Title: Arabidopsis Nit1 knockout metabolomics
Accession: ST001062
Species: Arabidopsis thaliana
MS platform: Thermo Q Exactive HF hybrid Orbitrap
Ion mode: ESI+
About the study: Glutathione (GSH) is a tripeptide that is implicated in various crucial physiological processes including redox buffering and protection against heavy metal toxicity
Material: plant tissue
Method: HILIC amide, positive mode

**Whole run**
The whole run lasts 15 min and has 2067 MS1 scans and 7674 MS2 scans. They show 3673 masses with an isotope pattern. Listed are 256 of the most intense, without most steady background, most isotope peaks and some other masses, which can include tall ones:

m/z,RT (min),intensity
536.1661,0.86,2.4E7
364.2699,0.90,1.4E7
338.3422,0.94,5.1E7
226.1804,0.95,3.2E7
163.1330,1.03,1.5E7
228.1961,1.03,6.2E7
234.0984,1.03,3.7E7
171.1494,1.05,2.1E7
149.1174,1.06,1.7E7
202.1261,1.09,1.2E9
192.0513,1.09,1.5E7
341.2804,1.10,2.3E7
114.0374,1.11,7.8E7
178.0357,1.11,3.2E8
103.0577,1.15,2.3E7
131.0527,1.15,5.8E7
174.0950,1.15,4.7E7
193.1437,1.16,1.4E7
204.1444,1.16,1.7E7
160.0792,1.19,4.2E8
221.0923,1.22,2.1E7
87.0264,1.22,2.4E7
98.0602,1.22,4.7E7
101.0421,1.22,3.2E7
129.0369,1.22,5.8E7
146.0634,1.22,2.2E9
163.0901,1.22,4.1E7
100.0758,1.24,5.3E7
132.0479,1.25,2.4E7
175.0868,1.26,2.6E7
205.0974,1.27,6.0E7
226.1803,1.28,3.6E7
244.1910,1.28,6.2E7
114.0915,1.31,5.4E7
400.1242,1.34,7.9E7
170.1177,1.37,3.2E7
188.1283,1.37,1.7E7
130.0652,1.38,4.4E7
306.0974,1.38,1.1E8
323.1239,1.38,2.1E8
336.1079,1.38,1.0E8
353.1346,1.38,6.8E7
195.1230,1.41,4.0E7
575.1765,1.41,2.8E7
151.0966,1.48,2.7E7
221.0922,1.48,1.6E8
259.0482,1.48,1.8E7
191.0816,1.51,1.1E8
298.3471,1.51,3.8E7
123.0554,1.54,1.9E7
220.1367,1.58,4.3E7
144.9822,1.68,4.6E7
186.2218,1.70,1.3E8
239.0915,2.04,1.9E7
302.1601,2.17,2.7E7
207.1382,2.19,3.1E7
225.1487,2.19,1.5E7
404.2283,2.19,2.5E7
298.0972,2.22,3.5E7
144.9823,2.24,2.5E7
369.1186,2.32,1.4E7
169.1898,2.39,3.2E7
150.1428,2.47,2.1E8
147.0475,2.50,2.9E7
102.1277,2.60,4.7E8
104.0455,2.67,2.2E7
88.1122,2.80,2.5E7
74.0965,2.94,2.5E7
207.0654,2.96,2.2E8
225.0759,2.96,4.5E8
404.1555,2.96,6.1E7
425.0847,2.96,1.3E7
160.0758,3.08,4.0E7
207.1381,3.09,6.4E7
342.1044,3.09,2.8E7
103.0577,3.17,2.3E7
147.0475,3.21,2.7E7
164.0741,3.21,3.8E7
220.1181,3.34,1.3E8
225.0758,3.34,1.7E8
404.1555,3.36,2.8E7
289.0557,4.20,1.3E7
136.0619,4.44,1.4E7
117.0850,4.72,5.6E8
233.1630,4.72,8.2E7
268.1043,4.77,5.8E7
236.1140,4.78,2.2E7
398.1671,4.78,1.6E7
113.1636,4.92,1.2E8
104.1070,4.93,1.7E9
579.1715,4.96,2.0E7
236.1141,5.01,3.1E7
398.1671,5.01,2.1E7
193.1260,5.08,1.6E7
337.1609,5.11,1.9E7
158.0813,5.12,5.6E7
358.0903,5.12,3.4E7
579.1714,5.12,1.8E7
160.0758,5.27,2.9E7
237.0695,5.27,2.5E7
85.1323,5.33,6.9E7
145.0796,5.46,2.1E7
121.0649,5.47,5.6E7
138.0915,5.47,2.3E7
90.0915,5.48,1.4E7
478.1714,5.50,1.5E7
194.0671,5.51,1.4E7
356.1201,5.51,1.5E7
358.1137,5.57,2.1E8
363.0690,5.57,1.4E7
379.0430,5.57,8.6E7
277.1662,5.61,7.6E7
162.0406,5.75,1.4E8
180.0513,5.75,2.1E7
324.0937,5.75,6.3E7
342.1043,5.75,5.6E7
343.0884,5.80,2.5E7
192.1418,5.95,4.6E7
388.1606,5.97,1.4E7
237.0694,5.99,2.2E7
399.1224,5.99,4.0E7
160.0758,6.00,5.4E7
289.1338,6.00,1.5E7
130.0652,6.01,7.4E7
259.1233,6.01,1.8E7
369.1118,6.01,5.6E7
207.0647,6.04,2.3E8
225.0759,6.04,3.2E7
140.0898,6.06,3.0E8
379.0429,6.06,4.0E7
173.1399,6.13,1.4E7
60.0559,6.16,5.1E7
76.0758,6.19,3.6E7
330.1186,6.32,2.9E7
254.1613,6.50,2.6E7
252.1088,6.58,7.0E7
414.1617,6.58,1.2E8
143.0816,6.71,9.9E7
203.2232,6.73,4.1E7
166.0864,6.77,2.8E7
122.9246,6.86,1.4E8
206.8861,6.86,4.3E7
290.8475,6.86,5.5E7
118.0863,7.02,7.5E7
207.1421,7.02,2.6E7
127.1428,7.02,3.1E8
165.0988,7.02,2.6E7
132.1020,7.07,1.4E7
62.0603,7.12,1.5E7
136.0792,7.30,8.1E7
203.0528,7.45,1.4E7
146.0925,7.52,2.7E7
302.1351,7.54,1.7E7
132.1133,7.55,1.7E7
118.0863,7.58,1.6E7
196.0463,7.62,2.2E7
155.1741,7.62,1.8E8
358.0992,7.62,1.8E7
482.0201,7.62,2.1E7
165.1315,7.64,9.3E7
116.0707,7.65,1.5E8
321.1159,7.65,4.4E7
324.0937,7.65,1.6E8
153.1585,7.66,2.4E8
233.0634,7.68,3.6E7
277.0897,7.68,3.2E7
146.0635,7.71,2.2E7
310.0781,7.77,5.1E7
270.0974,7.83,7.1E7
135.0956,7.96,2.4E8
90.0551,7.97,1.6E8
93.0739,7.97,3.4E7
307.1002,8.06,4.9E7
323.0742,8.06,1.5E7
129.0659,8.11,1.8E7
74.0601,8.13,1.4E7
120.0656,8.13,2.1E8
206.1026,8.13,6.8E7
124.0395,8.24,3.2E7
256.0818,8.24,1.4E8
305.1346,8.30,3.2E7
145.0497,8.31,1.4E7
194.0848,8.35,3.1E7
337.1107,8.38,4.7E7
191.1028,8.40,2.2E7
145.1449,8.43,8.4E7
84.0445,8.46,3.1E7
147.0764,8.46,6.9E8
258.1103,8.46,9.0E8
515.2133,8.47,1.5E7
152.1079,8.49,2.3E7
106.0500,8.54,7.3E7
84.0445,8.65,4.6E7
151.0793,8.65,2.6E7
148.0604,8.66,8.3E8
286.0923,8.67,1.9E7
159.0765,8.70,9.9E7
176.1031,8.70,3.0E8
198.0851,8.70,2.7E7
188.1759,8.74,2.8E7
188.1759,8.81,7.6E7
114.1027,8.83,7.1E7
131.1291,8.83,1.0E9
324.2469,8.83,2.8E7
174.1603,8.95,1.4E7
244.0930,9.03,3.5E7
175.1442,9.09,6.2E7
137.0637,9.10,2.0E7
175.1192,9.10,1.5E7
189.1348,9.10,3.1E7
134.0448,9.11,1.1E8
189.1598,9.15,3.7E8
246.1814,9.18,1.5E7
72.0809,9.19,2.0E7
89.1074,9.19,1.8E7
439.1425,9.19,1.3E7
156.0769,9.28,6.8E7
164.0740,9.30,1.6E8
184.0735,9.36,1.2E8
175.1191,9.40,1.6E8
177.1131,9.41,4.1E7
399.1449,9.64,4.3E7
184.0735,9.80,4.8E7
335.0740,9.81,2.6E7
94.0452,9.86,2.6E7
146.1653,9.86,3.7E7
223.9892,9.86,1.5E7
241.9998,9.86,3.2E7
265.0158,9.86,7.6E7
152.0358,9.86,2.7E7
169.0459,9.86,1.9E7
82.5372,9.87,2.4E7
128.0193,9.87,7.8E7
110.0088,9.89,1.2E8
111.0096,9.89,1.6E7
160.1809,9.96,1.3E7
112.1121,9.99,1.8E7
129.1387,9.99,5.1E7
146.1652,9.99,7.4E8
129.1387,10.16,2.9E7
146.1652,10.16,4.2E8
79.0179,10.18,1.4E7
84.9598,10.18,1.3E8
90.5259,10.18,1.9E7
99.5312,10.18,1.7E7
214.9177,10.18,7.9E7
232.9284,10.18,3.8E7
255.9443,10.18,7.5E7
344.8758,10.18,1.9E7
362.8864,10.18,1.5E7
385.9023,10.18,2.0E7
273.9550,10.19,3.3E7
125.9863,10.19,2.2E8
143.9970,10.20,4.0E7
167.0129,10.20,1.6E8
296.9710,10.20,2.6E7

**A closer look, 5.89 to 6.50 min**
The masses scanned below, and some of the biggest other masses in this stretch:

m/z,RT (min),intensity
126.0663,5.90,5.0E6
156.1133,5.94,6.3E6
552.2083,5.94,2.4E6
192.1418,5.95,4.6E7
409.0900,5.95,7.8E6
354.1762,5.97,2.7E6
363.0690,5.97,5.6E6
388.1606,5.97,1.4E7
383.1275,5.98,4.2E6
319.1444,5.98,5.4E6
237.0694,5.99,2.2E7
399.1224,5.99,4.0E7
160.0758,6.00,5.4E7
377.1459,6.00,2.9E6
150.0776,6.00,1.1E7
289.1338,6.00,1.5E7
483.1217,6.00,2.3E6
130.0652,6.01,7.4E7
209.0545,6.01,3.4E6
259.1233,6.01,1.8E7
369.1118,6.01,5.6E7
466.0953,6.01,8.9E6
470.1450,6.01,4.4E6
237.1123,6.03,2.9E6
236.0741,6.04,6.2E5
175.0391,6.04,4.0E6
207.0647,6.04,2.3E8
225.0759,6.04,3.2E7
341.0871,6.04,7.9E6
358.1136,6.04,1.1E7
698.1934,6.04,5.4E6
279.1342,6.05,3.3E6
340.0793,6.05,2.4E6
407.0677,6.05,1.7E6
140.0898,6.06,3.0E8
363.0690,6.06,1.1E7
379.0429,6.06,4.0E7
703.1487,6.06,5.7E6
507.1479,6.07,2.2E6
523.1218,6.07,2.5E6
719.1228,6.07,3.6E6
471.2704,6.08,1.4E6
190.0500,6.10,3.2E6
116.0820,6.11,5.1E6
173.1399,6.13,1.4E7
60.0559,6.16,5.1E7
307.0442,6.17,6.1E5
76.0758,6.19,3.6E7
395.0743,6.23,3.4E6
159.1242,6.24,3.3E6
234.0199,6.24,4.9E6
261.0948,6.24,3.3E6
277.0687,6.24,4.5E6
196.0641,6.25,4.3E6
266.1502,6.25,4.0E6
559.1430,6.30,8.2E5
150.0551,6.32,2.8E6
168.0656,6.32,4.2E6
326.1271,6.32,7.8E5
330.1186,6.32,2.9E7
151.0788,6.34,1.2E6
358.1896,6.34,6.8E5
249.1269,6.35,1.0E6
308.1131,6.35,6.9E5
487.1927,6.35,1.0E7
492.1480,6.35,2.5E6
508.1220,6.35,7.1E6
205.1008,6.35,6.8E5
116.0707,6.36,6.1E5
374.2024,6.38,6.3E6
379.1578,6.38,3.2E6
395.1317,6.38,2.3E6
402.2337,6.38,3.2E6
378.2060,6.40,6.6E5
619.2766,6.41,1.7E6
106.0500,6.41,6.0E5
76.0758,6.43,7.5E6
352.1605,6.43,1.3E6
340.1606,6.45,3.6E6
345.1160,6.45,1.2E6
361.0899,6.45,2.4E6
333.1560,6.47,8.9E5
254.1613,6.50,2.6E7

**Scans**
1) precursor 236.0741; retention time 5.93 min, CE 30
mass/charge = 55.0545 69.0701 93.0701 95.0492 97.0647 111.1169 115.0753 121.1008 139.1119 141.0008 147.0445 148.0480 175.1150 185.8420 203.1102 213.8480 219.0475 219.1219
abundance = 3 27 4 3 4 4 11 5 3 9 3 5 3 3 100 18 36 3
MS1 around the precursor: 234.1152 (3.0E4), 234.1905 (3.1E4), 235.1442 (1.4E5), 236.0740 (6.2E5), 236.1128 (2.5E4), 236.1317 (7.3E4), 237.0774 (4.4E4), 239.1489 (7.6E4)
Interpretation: Ion formula probably C12H14NO2S+. This scan alone may not settle the call. Much of the strong signal is not assigned to this ion.

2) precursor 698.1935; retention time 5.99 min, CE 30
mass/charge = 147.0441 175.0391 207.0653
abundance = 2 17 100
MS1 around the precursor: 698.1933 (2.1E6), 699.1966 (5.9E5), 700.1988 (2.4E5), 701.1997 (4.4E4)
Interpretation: Ion C30H36NO18+, likely [M+NH4]+ of C30H32O18; structure open.
Annotated peaks:
  175.0391: C10H7O3+
  207.0653: C11H11O4+

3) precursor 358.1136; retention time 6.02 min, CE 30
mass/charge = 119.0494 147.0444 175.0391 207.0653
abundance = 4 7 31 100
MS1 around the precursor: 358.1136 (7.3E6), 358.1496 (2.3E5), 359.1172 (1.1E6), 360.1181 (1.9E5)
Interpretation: Tentatively Sinapoyl malate, COc1cc(C=CC(=O)OC(CC(=O)O)C(=O)O)cc(OC)c1O (C15H16O9, [M+NH4]+). Likely class: Cinnamic acids and derivatives.
Ranked candidates for C15H16O9 [M+NH4]+:
  Sinapoyl malate, COc1cc(C=CC(=O)OC(CC(=O)O)C(=O)O)cc(OC)c1O (0.55)
  not listed (0.45)
Annotated peaks:
  147.0444: C9H7O2+
  175.0391: C10H7O3+
  207.0653: C11H11O4+

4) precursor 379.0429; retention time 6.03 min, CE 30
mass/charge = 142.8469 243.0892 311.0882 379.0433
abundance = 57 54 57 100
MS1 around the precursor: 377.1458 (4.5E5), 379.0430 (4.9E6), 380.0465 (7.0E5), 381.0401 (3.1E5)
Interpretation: Appears at about the same time as scan 3, and the two masses fit one molecule, C15H16O9, as [M+NH4]+ there and [M+K]+ here. So this ion is probably C15H16KO9+.

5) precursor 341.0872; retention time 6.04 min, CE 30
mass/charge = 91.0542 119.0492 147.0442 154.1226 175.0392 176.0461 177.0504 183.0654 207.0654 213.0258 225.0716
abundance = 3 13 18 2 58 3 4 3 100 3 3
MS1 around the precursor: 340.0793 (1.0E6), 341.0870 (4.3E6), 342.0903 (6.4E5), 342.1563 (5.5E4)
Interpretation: Elutes with scan 3, and together they fit one molecule, C15H16O9, as [M+NH4]+ there and [M+H]+ here. C15H16O9, [M+H]+: Sinapoyl malate or an isomer (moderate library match). COc1cc(C=CC(=O)OC(CC(=O)O)C(=O)O)cc(OC)c1O.
Annotated peaks:
  91.0542: C7H7+
  119.0492: C8H7O+
  147.0442: C9H7O2+
  175.0392: C10H7O3+
  207.0654: C11H11O4+

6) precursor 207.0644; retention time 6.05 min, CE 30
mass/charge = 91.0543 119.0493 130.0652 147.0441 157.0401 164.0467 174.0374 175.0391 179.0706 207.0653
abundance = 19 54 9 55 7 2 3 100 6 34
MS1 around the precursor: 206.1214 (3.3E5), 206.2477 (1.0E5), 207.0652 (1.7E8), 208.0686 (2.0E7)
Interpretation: [M+H-H2O]+ of C11H12O5: Sinapic acid, COc1cc(C=CC(=O)O)cc(OC)c1O, or an isomer much like it. Likely class: Cinnamic acids and derivatives.
Ranked candidates for C11H12O5 [M+H-H2O]+:
  Sinapic acid, COc1cc(C=CC(=O)O)cc(OC)c1O (0.44)
  not listed (0.56)
Annotated peaks:
  91.0543: C7H7+
  119.0493: C8H7O+ loss of C3H4O3
  147.0441: C9H7O2+ loss of C2H4O2
  175.0391: C10H7O3+ loss of CH4O
  179.0706: C10H11O3+ loss of CO
  207.0653: C11H11O4+ precursor

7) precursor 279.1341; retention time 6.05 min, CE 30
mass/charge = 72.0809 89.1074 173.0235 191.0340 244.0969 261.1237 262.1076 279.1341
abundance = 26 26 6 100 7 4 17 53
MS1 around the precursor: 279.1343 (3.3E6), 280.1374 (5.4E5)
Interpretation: Ion C14H19N2O4+, likely [M+H]+ of C14H18N2O4; structure open. Likely class: Cinnamic acids and derivatives.
Ranked candidates for C14H18N2O4 [M+H]+:
  NCCCCNC(=O)C=Cc1ccc(O)c(C(=O)O)c1 (in silico) (0.12)
  not listed (0.88)
Annotated peaks:
  72.0809: C4H10N+
  89.1074: C4H13N2+
  191.0340: C10H7O4+ loss of C4H12N2
  244.0969: C14H14NO3+ loss of H2O + NH3
  261.1237: C14H17N2O3+ loss of H2O
  262.1076: C14H16NO4+ loss of NH3
  279.1341: C14H19N2O4+ precursor

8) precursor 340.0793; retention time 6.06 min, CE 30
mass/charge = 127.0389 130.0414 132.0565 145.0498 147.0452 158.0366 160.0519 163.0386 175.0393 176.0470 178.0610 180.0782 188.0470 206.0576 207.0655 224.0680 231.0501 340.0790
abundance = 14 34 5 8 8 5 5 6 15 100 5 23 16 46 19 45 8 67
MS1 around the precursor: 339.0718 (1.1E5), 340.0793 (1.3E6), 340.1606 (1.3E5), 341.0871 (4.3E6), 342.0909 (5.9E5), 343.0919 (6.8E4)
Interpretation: Small ions: 145.0498 C6H9O4+, 127.0389 C6H7O3+. Formula candidates: C16H13F3NO4+ 0.35; C16H15NNaO6+ 0.08.

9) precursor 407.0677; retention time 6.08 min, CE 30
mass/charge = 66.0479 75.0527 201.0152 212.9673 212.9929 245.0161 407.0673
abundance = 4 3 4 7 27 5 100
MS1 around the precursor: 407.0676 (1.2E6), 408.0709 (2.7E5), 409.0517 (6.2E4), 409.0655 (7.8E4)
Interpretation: Composition C16H20KN2O6S+; not identified further. This ion alone may not settle the call.

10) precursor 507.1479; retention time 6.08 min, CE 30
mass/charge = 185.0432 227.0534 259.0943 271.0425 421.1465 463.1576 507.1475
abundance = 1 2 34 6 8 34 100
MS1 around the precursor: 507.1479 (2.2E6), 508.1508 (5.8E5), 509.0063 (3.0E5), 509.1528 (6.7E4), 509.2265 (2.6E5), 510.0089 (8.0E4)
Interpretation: Ion C22H28NaO12+, likely [M+Na]+ of C22H28O12; structure open.
Annotated peaks:
  227.0534: C8H12NaO6+
  259.0943: C13H16NaO4+
  271.0425: C9H12NaO8+
  421.1465: C19H26NaO9+ loss of C3H2O3
  463.1576: C21H28NaO10+ loss of CO2
  507.1475: C22H28NaO12+ precursor

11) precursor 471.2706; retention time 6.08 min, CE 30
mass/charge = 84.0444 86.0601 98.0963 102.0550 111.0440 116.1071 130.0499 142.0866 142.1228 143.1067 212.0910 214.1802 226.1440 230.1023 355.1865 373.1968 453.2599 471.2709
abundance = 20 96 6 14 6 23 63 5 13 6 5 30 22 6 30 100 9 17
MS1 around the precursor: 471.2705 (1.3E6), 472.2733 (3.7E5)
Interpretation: Ion C23H39N2O8+, likely [M+H]+ of C23H38N2O8; structure open. Likely class: Carboxylic acids and derivatives.
Annotated peaks:
  84.0444: C4H6NO+
  86.0601: C4H8NO+
  98.0963: C6H12N+
  102.0550: C4H8NO2+
  111.0440: C6H7O2+
  116.1071: C6H14NO+
  130.0499: C5H8NO3+
  142.0866: C7H12NO2+
  142.1228: C8H16NO+
  143.1067: C8H15O2+
  212.0910: C10H14NO4+
  214.1802: C12H24NO2+
  226.1440: C12H20NO3+
  230.1023: C10H16NO5+
  355.1865: C17H27N2O6+
  373.1968: C17H29N2O7+ loss of C6H10O
  453.2599: C23H37N2O7+ loss of H2O
  471.2709: C23H39N2O8+ precursor

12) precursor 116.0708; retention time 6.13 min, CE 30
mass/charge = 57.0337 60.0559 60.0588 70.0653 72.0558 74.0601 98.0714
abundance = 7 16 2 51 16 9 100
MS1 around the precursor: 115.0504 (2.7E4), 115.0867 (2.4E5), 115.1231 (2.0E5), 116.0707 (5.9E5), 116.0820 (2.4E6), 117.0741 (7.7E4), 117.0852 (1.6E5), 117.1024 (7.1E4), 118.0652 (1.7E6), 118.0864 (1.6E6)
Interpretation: Composition C5H10NO2+; not identified further. The spectrum may be mixed.

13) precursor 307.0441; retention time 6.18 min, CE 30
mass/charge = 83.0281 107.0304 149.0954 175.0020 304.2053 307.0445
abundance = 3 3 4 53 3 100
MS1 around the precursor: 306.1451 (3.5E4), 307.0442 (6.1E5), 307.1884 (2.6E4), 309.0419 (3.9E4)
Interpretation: Tentatively Inosine, O=c1nc[nH]c2c1ncn2C1OC(CO)C(O)C1O or a related isomer (C10H12N4O5, [M+K]+).
Ranked candidates for C10H12N4O5 [M+K]+:
  Inosine, O=c1nc[nH]c2c1ncn2C1OC(CO)C(O)C1O (0.36)
  not listed (0.64)
Annotated peaks:
  175.0020: C5H4KN4O+
  307.0445: C10H12KN4O5+ precursor

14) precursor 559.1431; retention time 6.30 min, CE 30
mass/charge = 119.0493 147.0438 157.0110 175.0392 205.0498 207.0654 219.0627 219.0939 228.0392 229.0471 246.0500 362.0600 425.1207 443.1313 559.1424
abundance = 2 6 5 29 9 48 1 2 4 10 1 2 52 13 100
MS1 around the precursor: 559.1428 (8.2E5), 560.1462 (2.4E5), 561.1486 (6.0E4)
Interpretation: Ion C25H28NaO13+, likely [M+Na]+ of C25H28O13; structure open.
Annotated peaks:
  147.0438: C9H7O2+
  157.0110: C4H6NaO5+
  175.0392: C10H7O3+
  205.0498: C11H9O4+
  207.0654: C11H11O4+
  229.0471: C11H10NaO4+
  425.1207: C21H22NaO8+
  443.1313: C21H24NaO9+
  559.1424: C25H28NaO13+ precursor

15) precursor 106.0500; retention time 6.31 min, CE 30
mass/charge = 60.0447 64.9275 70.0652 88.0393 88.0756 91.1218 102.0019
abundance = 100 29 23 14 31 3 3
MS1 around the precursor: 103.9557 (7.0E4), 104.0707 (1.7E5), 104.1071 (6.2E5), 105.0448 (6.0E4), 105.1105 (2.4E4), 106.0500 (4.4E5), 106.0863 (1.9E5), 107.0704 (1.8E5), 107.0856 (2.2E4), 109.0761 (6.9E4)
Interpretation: Tentatively SERINE, NC(CO)C(=O)O or a related isomer (C3H7NO3, [M+H]+). Likely class: Carboxylic acids and derivatives.
Ranked candidates for C3H7NO3 [M+H]+:
  SERINE, NC(CO)C(=O)O (0.42)
  not listed (0.58)
Annotated peaks:
  60.0447: C2H6NO+ loss of CH2O2
  88.0393: C3H6NO2+ loss of H2O

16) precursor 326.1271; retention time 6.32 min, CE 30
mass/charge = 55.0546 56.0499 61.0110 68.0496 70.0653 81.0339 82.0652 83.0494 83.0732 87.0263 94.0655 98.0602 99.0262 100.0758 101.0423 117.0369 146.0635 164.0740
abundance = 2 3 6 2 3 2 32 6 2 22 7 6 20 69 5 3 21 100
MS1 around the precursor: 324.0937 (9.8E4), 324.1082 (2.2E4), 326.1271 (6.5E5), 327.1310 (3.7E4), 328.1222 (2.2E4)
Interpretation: Ion C12H24NO7S+, likely [M+H]+ of C12H23NO7S; structure open.
Annotated peaks:
  61.0110: C2H5S+
  82.0652: C5H8N+
  83.0494: C5H7O+
  87.0263: C4H7S+
  94.0655: C6H8N+
  98.0602: C5H8NO+
  99.0262: C5H7S+
  100.0758: C5H10NO+
  101.0423: C5H9S+
  146.0635: C6H12NOS+
  164.0740: C6H14NO2S+

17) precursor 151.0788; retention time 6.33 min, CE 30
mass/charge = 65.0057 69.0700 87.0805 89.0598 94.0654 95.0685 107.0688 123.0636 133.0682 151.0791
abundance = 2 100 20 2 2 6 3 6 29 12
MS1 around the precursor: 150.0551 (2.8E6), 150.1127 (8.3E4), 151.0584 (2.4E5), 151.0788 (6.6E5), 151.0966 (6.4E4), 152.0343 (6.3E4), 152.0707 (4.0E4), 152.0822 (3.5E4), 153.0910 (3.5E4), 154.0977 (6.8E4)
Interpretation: Ion C6H15O2S+, likely [M+H]+ of C6H14O2S; structure open.
Ranked candidates for C6H14O2S [M+H]+:
  5-methylsulfinylpentan-1-ol, CS(=O)CCCCCO (0.22)
  CC(O)CC(C)S(C)=O (in silico) (0.03)
  not listed (0.75)
Annotated peaks:
  69.0700: C5H9+
  87.0805: C5H11O+ loss of CH4OS
  133.0682: C6H13OS+ loss of H2O
  151.0791: C6H15O2S+ precursor

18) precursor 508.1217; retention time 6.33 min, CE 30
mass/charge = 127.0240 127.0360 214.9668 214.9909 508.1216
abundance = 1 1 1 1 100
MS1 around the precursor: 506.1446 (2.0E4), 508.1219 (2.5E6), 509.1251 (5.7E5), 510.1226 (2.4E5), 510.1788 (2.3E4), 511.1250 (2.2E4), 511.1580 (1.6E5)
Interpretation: Ion C21H27KNO11+, likely [M+K]+ of C21H27NO11; structure open. This ion alone may not settle the call.

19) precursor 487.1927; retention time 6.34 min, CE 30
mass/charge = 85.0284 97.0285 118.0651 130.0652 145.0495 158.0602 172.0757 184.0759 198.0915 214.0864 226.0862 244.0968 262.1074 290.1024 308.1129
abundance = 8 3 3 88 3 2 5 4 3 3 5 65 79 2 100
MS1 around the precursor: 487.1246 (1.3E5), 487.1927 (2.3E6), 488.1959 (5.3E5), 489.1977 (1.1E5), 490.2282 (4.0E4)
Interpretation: Elutes with scan 18, and the two masses fit one molecule, C21H27NO11, as [M+K]+ there and [M+NH4]+ here. So this ion is probably C21H31N2O11+.
Annotated peaks:
  85.0284: C4H5O2+
  130.0652: C9H8N+
  172.0757: C11H10NO+
  226.0862: C14H12NO2+
  244.0968: C14H14NO3+
  262.1074: C14H16NO4+
  308.1129: C15H18NO6+

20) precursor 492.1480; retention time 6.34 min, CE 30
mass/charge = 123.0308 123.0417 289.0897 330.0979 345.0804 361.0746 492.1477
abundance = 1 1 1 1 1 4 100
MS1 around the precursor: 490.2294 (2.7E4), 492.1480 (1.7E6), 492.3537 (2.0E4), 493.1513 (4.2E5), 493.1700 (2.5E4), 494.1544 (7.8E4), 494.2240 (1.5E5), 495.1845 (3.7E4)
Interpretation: Elutes with scan 18, and the two masses fit one molecule, C21H27NO11, as [M+K]+ there and [M+Na]+ here. So this ion is probably C21H27NNaO11+.
Ranked candidates for C21H27NO11 [M+Na]+:
  O=C1OC(C(CO)OC2OC(CO)C(O)C(O)C2O)C(O)C1(O)Cc1c[nH]c2ccccc12 (0.48)
  not listed (0.52)
Annotated peaks:
  123.0308: C6H5NO2+•
  123.0417: C5H8NaO2+
  289.0897: C10H18NaO8+
  330.0979: C17H16NO6+
  345.0804: C12H18NaO10+
  361.0746: C12H18NaO11+
  492.1477: C21H27NNaO11+ precursor

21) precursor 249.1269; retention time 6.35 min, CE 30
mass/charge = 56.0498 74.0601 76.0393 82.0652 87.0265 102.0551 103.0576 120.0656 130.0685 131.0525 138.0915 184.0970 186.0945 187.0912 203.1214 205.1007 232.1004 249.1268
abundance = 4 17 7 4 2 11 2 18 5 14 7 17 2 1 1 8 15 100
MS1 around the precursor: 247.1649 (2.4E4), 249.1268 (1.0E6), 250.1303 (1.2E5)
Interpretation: Ion C10H21N2O3S+, likely [M+H]+ of C10H20N2O3S; structure open. Likely class: Carboxylic acids and derivatives.
Annotated peaks:
  56.0498: C3H6N+
  74.0601: C3H8NO+
  76.0393: C2H6NO2+
  82.0652: C5H8N+
  87.0265: C4H7S+
  102.0551: C4H8NO2+
  120.0656: C4H10NO3+
  130.0685: C6H12NS+
  131.0525: C6H11OS+
  138.0915: C8H12NO+
  184.0970: C9H14NO3+
  186.0945: C9H16NOS+ loss of CH5NO2
  203.1214: C9H19N2OS+ loss of CH2O2
  205.1007: C8H17N2O2S+ loss of C2H4O
  232.1004: C10H18NO3S+ loss of NH3
  249.1268: C10H21N2O3S+ precursor

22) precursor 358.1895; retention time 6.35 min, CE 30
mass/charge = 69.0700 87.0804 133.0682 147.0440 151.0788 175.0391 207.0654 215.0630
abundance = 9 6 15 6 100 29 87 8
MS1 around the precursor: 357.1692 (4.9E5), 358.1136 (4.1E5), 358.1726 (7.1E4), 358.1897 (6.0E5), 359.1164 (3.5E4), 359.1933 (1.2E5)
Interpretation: Small ions: 87.0804 C5H11O+, 69.0700 C5H9+.

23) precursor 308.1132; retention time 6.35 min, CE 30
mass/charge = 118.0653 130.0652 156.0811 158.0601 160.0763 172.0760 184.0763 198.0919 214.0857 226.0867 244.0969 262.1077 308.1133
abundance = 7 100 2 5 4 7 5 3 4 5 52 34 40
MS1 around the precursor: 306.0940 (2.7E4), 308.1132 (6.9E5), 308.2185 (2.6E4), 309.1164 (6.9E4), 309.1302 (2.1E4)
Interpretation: Composition C15H18NO6+; not identified further.
Annotated peaks:
  118.0653: C8H8N+
  130.0652: C9H8N+
  158.0601: C10H8NO+
  172.0760: C11H10NO+
  184.0763: C12H10NO+
  214.0857: C13H12NO2+ loss of C2H6O4
  226.0867: C14H12NO2+
  244.0969: C14H14NO3+ loss of CH2O2 + H2O
  262.1077: C14H16NO4+ loss of CH2O2
  308.1133: C15H18NO6+ precursor

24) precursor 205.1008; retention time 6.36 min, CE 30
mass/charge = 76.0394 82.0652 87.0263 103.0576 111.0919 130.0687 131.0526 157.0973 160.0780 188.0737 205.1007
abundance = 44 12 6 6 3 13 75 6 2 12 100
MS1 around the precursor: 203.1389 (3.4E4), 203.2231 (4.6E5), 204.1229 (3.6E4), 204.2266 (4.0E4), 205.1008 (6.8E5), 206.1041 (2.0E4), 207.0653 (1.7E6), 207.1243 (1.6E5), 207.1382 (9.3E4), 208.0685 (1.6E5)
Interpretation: Comes out with scan 21, whose fragments include this mass, so it may be a piece formed before the scan. From this scan alone: Composition C8H17N2O2S+; not identified further.
Annotated peaks:
  76.0394: C2H6NO2+
  82.0652: C5H8N+
  87.0263: C4H7S+
  103.0576: C5H11S+
  130.0687: C6H12NS+ loss of C2H5NO2
  131.0526: C6H11OS+ loss of C2H6N2O
  157.0973: C7H13N2O2+ loss of CH4S
  188.0737: C8H14NO2S+ loss of NH3
  205.1007: C8H17N2O2S+ precursor

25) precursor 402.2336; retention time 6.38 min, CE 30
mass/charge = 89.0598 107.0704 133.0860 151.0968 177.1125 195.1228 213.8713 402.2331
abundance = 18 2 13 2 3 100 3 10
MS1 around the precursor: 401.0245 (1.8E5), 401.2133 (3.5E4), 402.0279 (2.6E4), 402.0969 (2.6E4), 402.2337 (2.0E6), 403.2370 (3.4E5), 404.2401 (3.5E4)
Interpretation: Ion C16H36NO10+; neutral C16H32O10, RDBE 1; structure open.
Annotated peaks:
  89.0598: C4H9O2+
  133.0860: C6H13O3+
  195.1228: C8H19O5+
  402.2331: C16H36NO10+ precursor

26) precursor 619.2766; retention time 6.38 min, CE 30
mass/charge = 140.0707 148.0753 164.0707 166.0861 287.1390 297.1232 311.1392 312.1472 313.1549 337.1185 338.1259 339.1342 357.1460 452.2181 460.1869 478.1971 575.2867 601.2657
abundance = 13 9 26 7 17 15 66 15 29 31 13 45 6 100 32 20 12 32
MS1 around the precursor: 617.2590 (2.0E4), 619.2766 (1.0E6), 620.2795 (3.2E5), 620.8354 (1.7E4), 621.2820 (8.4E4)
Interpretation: Ion C33H39N4O8+, likely [M+H]+ of C33H38N4O8; structure open. Likely class: Tetrapyrroles and derivatives.
Ranked candidates for C33H38N4O8 [M+H]+:
  C=CC1=C(C)C(Cc2[nH]c(C3c4[nH]c(CC5NC(=O)C(C)=C5CCO)c(C)c4C(=O)C3C(=O)O)c(CCC(=O)O)c2C)NC1=O (in silico) (0.17)
  not listed (0.83)
Annotated peaks:
  140.0707: C7H10NO2+
  148.0753: C9H10NO+
  164.0707: C9H10NO2+
  166.0861: C9H12NO2+
  287.1390: C16H19N2O3+
  297.1232: C17H17N2O3+
  311.1392: C18H19N2O3+
  312.1472: C18H20N2O3+•
  313.1549: C18H21N2O3+
  337.1185: C19H17N2O4+
  338.1259: C19H18N2O4+•
  339.1342: C19H19N2O4+
  452.2181: C25H30N3O5+
  460.1869: C26H26N3O5+
  478.1971: C26H28N3O6+
  575.2867: C32H39N4O6+ loss of CO2
  601.2657: C33H37N4O7+ loss of H2O

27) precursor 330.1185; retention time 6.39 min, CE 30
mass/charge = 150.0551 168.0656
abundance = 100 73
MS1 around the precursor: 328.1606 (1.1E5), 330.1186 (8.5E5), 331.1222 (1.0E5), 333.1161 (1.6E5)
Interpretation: Ion C14H20NO8+, likely [M+H]+ of C14H19NO8; structure open.
Annotated peaks:
  150.0551: C8H8NO2+
  168.0656: C8H10NO3+

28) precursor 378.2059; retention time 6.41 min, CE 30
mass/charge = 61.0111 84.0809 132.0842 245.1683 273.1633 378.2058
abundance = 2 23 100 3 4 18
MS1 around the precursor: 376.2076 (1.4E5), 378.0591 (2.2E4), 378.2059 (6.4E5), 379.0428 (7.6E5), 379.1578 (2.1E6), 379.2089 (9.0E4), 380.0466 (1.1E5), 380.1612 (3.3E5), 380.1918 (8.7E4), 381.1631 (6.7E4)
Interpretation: Ion C16H32N3O5S+, likely [M+H]+ of C16H31N3O5S; structure open.
Annotated peaks:
  84.0809: C5H10N+
  132.0842: C6H14NS+
  378.2058: C16H32N3O5S+ precursor

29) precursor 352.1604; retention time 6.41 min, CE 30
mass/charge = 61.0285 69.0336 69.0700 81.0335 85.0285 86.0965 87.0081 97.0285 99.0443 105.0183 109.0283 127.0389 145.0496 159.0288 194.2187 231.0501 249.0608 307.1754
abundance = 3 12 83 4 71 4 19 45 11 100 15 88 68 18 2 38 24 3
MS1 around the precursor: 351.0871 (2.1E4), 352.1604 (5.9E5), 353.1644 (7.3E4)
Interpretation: Ion C14H26NO9+, likely [M+NH4]+ of C14H22O9; structure open.
Ranked candidates for C14H22O9 [M+NH4]+:
  CC(C)=CCOC1OC(COC(=O)CC(=O)O)C(O)C(O)C1O (in silico) (0.10)
  C=CC(C)(C)OC1OC(COC(=O)CC(=O)O)C(O)C(O)C1O (in silico) (0.04)
  not listed (0.86)
Annotated peaks:
  69.0336: C4H5O+
  69.0700: C5H9+
  85.0285: C4H5O2+
  87.0081: C3H3O3+
  97.0285: C5H5O2+
  99.0443: C5H7O2+
  105.0183: C3H5O4+
  109.0283: C6H5O2+
  127.0389: C6H7O3+
  145.0496: C6H9O4+
  159.0288: C6H7O5+
  249.0608: C9H13O8+

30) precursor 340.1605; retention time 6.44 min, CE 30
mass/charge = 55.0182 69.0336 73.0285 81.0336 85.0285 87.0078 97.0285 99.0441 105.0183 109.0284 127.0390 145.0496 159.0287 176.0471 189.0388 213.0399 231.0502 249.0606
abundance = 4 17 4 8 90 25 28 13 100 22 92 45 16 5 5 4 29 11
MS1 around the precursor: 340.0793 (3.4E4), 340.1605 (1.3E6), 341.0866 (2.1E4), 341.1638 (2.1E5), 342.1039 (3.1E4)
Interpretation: Ion C13H26NO9+, likely [M+NH4]+ of C13H22O9; structure open.
Ranked candidates for C13H22O9 [M+NH4]+:
  CCCCOC1OC(COC(=O)CC(=O)O)C(O)C(O)C1O (in silico) (0.11)
  CC(C)COC1OC(COC(=O)CC(=O)O)C(O)C(O)C1O (in silico) (0.03)
  not listed (0.86)
Annotated peaks:
  55.0182: C3H3O+
  69.0336: C4H5O+
  73.0285: C3H5O2+
  81.0336: C5H5O+
  85.0285: C4H5O2+
  87.0078: C3H3O3+
  97.0285: C5H5O2+
  99.0441: C5H7O2+
  105.0183: C3H5O4+
  109.0284: C6H5O2+
  127.0390: C6H7O3+
  145.0496: C6H9O4+
  159.0287: C6H7O5+

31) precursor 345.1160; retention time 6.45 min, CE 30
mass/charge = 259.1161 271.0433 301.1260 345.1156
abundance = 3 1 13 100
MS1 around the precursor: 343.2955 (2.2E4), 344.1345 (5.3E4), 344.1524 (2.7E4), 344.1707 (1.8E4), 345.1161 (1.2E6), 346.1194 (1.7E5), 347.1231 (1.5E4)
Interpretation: Comes out with scan 30, and together they fit one molecule, C13H22O9, as [M+NH4]+ there and [M+Na]+ here. So this ion is probably C13H22NaO9+.
Ranked candidates for C13H22O9 [M+Na]+:
  CCCCOC1OC(COC(=O)CC(=O)O)C(O)C(O)C1O (in silico) (0.15)
  CCC(C)OC1OC(COC(=O)CC(=O)O)C(O)C(O)C1O (in silico) (0.03)
  not listed (0.82)
Annotated peaks:
  259.1161: C10H20NaO6+ loss of C3H2O3
  271.0433: C9H12NaO8+ loss of C4H10O
  301.1260: C12H22NaO7+ loss of CO2
  345.1156: C13H22NaO9+ precursor

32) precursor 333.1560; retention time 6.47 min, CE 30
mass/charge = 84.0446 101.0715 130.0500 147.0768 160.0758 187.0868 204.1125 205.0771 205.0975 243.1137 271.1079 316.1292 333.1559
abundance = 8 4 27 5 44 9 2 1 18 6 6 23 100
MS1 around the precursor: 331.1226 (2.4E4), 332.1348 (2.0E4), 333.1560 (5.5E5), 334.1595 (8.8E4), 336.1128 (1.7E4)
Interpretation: Ion C16H21N4O4+, likely [M+H]+ of C16H20N4O4; structure open. Likely class: Carboxylic acids and derivatives.
Annotated peaks:
  84.0446: C4H6NO+
  101.0715: C4H9N2O+
  130.0500: C5H8NO3+
  147.0768: C5H11N2O3+
  160.0758: C10H10NO+
  187.0868: C11H11N2O+
  204.1125: C11H14N3O+
  205.0975: C11H13N2O2+
  243.1137: C14H15N2O2+ loss of C2H6N2O2
  271.1079: C15H15N2O3+ loss of CH6N2O
  316.1292: C16H18N3O4+ loss of NH3
  333.1559: C16H21N4O4+ precursor

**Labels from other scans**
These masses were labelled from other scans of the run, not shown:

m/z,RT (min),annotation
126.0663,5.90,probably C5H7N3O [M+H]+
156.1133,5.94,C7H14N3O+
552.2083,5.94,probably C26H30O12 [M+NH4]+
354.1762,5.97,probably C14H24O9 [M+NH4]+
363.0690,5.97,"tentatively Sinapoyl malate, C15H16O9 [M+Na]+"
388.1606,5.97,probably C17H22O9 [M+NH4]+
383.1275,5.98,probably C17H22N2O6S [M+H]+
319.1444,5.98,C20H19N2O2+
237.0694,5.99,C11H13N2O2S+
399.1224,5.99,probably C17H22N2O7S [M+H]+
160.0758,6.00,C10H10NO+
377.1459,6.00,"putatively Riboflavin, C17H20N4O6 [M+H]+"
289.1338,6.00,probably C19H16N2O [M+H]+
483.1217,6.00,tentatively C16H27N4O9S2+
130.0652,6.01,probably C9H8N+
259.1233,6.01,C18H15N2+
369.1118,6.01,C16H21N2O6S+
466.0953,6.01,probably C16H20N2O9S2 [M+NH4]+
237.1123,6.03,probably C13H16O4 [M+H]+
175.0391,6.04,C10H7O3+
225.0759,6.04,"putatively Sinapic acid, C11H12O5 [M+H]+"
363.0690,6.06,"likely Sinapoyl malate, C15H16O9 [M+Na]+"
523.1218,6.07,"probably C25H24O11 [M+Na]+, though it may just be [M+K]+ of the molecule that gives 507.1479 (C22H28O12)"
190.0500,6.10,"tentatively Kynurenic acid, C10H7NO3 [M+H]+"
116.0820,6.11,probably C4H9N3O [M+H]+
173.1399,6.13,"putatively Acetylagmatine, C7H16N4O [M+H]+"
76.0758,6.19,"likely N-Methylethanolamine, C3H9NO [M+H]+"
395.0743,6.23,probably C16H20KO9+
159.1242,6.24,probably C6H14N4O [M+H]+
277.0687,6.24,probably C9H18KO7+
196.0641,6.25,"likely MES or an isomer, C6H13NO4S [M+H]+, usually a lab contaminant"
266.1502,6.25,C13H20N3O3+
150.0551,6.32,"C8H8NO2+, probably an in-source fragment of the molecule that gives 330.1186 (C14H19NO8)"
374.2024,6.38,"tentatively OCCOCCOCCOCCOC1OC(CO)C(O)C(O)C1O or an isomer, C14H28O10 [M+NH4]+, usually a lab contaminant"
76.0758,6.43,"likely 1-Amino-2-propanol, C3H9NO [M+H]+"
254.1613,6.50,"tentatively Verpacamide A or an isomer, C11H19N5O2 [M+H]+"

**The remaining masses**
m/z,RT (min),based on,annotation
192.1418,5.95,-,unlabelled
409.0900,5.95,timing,probably [M+K]+ of the molecule that gives 388.1606 (C17H22O9)
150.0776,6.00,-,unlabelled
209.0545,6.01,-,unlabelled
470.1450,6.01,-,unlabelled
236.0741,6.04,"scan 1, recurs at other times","tentatively C12H14NO2S+ (the spectrum may be mixed) (perhaps background, or a peak's tail)"
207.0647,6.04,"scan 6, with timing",probably [M+H-H2O]+ of the molecule that gives 225.0759 (putatively Sinapic acid)
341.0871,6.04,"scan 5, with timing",probably [M+H]+ of the molecule that gives 363.0690 (likely Sinapoyl malate)
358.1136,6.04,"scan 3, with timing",probably [M+NH4]+ of the molecule that gives 363.0690 (likely Sinapoyl malate)
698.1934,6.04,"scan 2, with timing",probably [2M+NH4]+ of the molecule that gives 363.0690 (likely Sinapoyl malate)
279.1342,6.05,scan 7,probably C14H18N2O4 [M+H]+
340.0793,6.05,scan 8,unlabelled
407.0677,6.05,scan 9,probably C16H20KN2O6S+
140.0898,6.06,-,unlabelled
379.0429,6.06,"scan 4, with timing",probably [M+K]+ of the molecule that gives 363.0690 (likely Sinapoyl malate)
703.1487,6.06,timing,probably [2M+Na]+ of the molecule that gives 363.0690 (likely Sinapoyl malate)
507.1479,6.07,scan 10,probably C22H28O12 [M+Na]+
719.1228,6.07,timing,probably [2M+K]+ of the molecule that gives 363.0690 (likely Sinapoyl malate)
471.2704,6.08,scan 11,probably C23H38N2O8 [M+H]+
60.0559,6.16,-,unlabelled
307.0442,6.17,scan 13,"tentatively Inosine or an isomer, C10H12N4O5 [M+K]+"
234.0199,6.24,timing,"probably [M+K]+ of the molecule that gives 196.0641 (likely MES or an isomer), usually a lab contaminant"
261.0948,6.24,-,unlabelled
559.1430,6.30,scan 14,probably C25H28O13 [M+Na]+
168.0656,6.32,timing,probably an in-source fragment of the molecule that gives 330.1186 (C14H19NO8)
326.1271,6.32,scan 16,probably C12H23NO7S [M+H]+
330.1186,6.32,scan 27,probably C14H19NO8 [M+H]+
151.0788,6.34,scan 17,probably C6H14O2S [M+H]+
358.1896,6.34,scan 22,unlabelled
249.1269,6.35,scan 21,probably C10H20N2O3S [M+H]+
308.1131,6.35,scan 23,C15H18NO6+
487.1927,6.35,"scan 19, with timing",probably [M+NH4]+ of the molecule that gives 508.1220 (C21H27NO11)
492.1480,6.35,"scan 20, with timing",probably [M+Na]+ of the molecule that gives 508.1220 (C21H27NO11)
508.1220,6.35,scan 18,probably C21H27NO11 [M+K]+
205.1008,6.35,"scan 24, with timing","C8H17N2O2S+, probably an in-source fragment of the molecule that gives 249.1269 (C10H20N2O3S)"
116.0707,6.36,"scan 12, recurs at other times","probably C5H10NO2+ (the spectrum may be mixed) (perhaps background, or a peak's tail)"
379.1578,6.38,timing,"probably [M+Na]+ of the molecule that gives 374.2024 (tentatively OCCOCCOCCOCCOC1OC(CO)C(O)C(O)C1O or an isomer), usually a lab contaminant"
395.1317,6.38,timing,"probably [M+K]+ of the molecule that gives 374.2024 (tentatively OCCOCCOCCOCCOC1OC(CO)C(O)C(O)C1O or an isomer), usually a lab contaminant"
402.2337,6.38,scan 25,C16H36NO10+
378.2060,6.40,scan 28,probably C16H31N3O5S [M+H]+
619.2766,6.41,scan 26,probably C33H38N4O8 [M+H]+
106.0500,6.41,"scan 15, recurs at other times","tentatively SERINE or an isomer, C3H7NO3 [M+H]+ (perhaps background, or a peak's tail)"
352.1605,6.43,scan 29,probably C14H22O9 [M+NH4]+
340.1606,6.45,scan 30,probably C13H22O9 [M+NH4]+
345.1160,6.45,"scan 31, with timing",probably [M+Na]+ of the molecule that gives 340.1606 (C13H22O9)
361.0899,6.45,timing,probably [M+K]+ of the molecule that gives 340.1606 (C13H22O9)
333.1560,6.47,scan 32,probably C16H20N4O4 [M+H]+

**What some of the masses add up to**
- At 5.97 min, 2 masses probably come from one molecule, C17H22O9: 388.1606 [M+NH4]+ and 409.0900 [M+K]+.
- At 6.04 min, 2 masses probably come from one molecule, putatively Sinapic acid (C11H12O5): 225.0759 [M+H]+ and 207.0647 [M+H-H2O]+.
- At 6.06 min, 7 masses probably come from one molecule, likely Sinapoyl malate (C15H16O9): 363.0690 [M+Na]+, 341.0871 [M+H]+, 358.1136 [M+NH4]+, 379.0429 [M+K]+, 703.1487 [2M+Na]+, 698.1934 [2M+NH4]+ and 719.1228 [2M+K]+.
- At 6.25 min, 2 masses probably come from one molecule, likely MES or an isomer (C6H13NO4S), usually a lab contaminant: 196.0641 [M+H]+ and 234.0199 [M+K]+.
- At 6.32 min, 3 masses probably come from one molecule, C14H19NO8: 330.1186 [M+H]+, 150.0551 fragment and 168.0656 fragment.
- At 6.35 min, 3 masses probably come from one molecule, C21H27NO11: 508.1220 [M+K]+, 492.1480 [M+Na]+ and 487.1927 [M+NH4]+.
- At 6.35 min, 2 masses probably come from one molecule, C10H20N2O3S: 249.1269 [M+H]+ and 205.1008 fragment.
- At 6.38 min, 3 masses probably come from one molecule, tentatively OCCOCCOCCOCCOC1OC(CO)C(O)C(O)C1O or an isomer (C14H28O10), usually a lab contaminant: 374.2024 [M+NH4]+, 379.1578 [M+Na]+ and 395.1317 [M+K]+.
- At 6.45 min, 3 masses probably come from one molecule, C13H22O9: 340.1606 [M+NH4]+, 345.1160 [M+Na]+ and 361.0899 [M+K]+.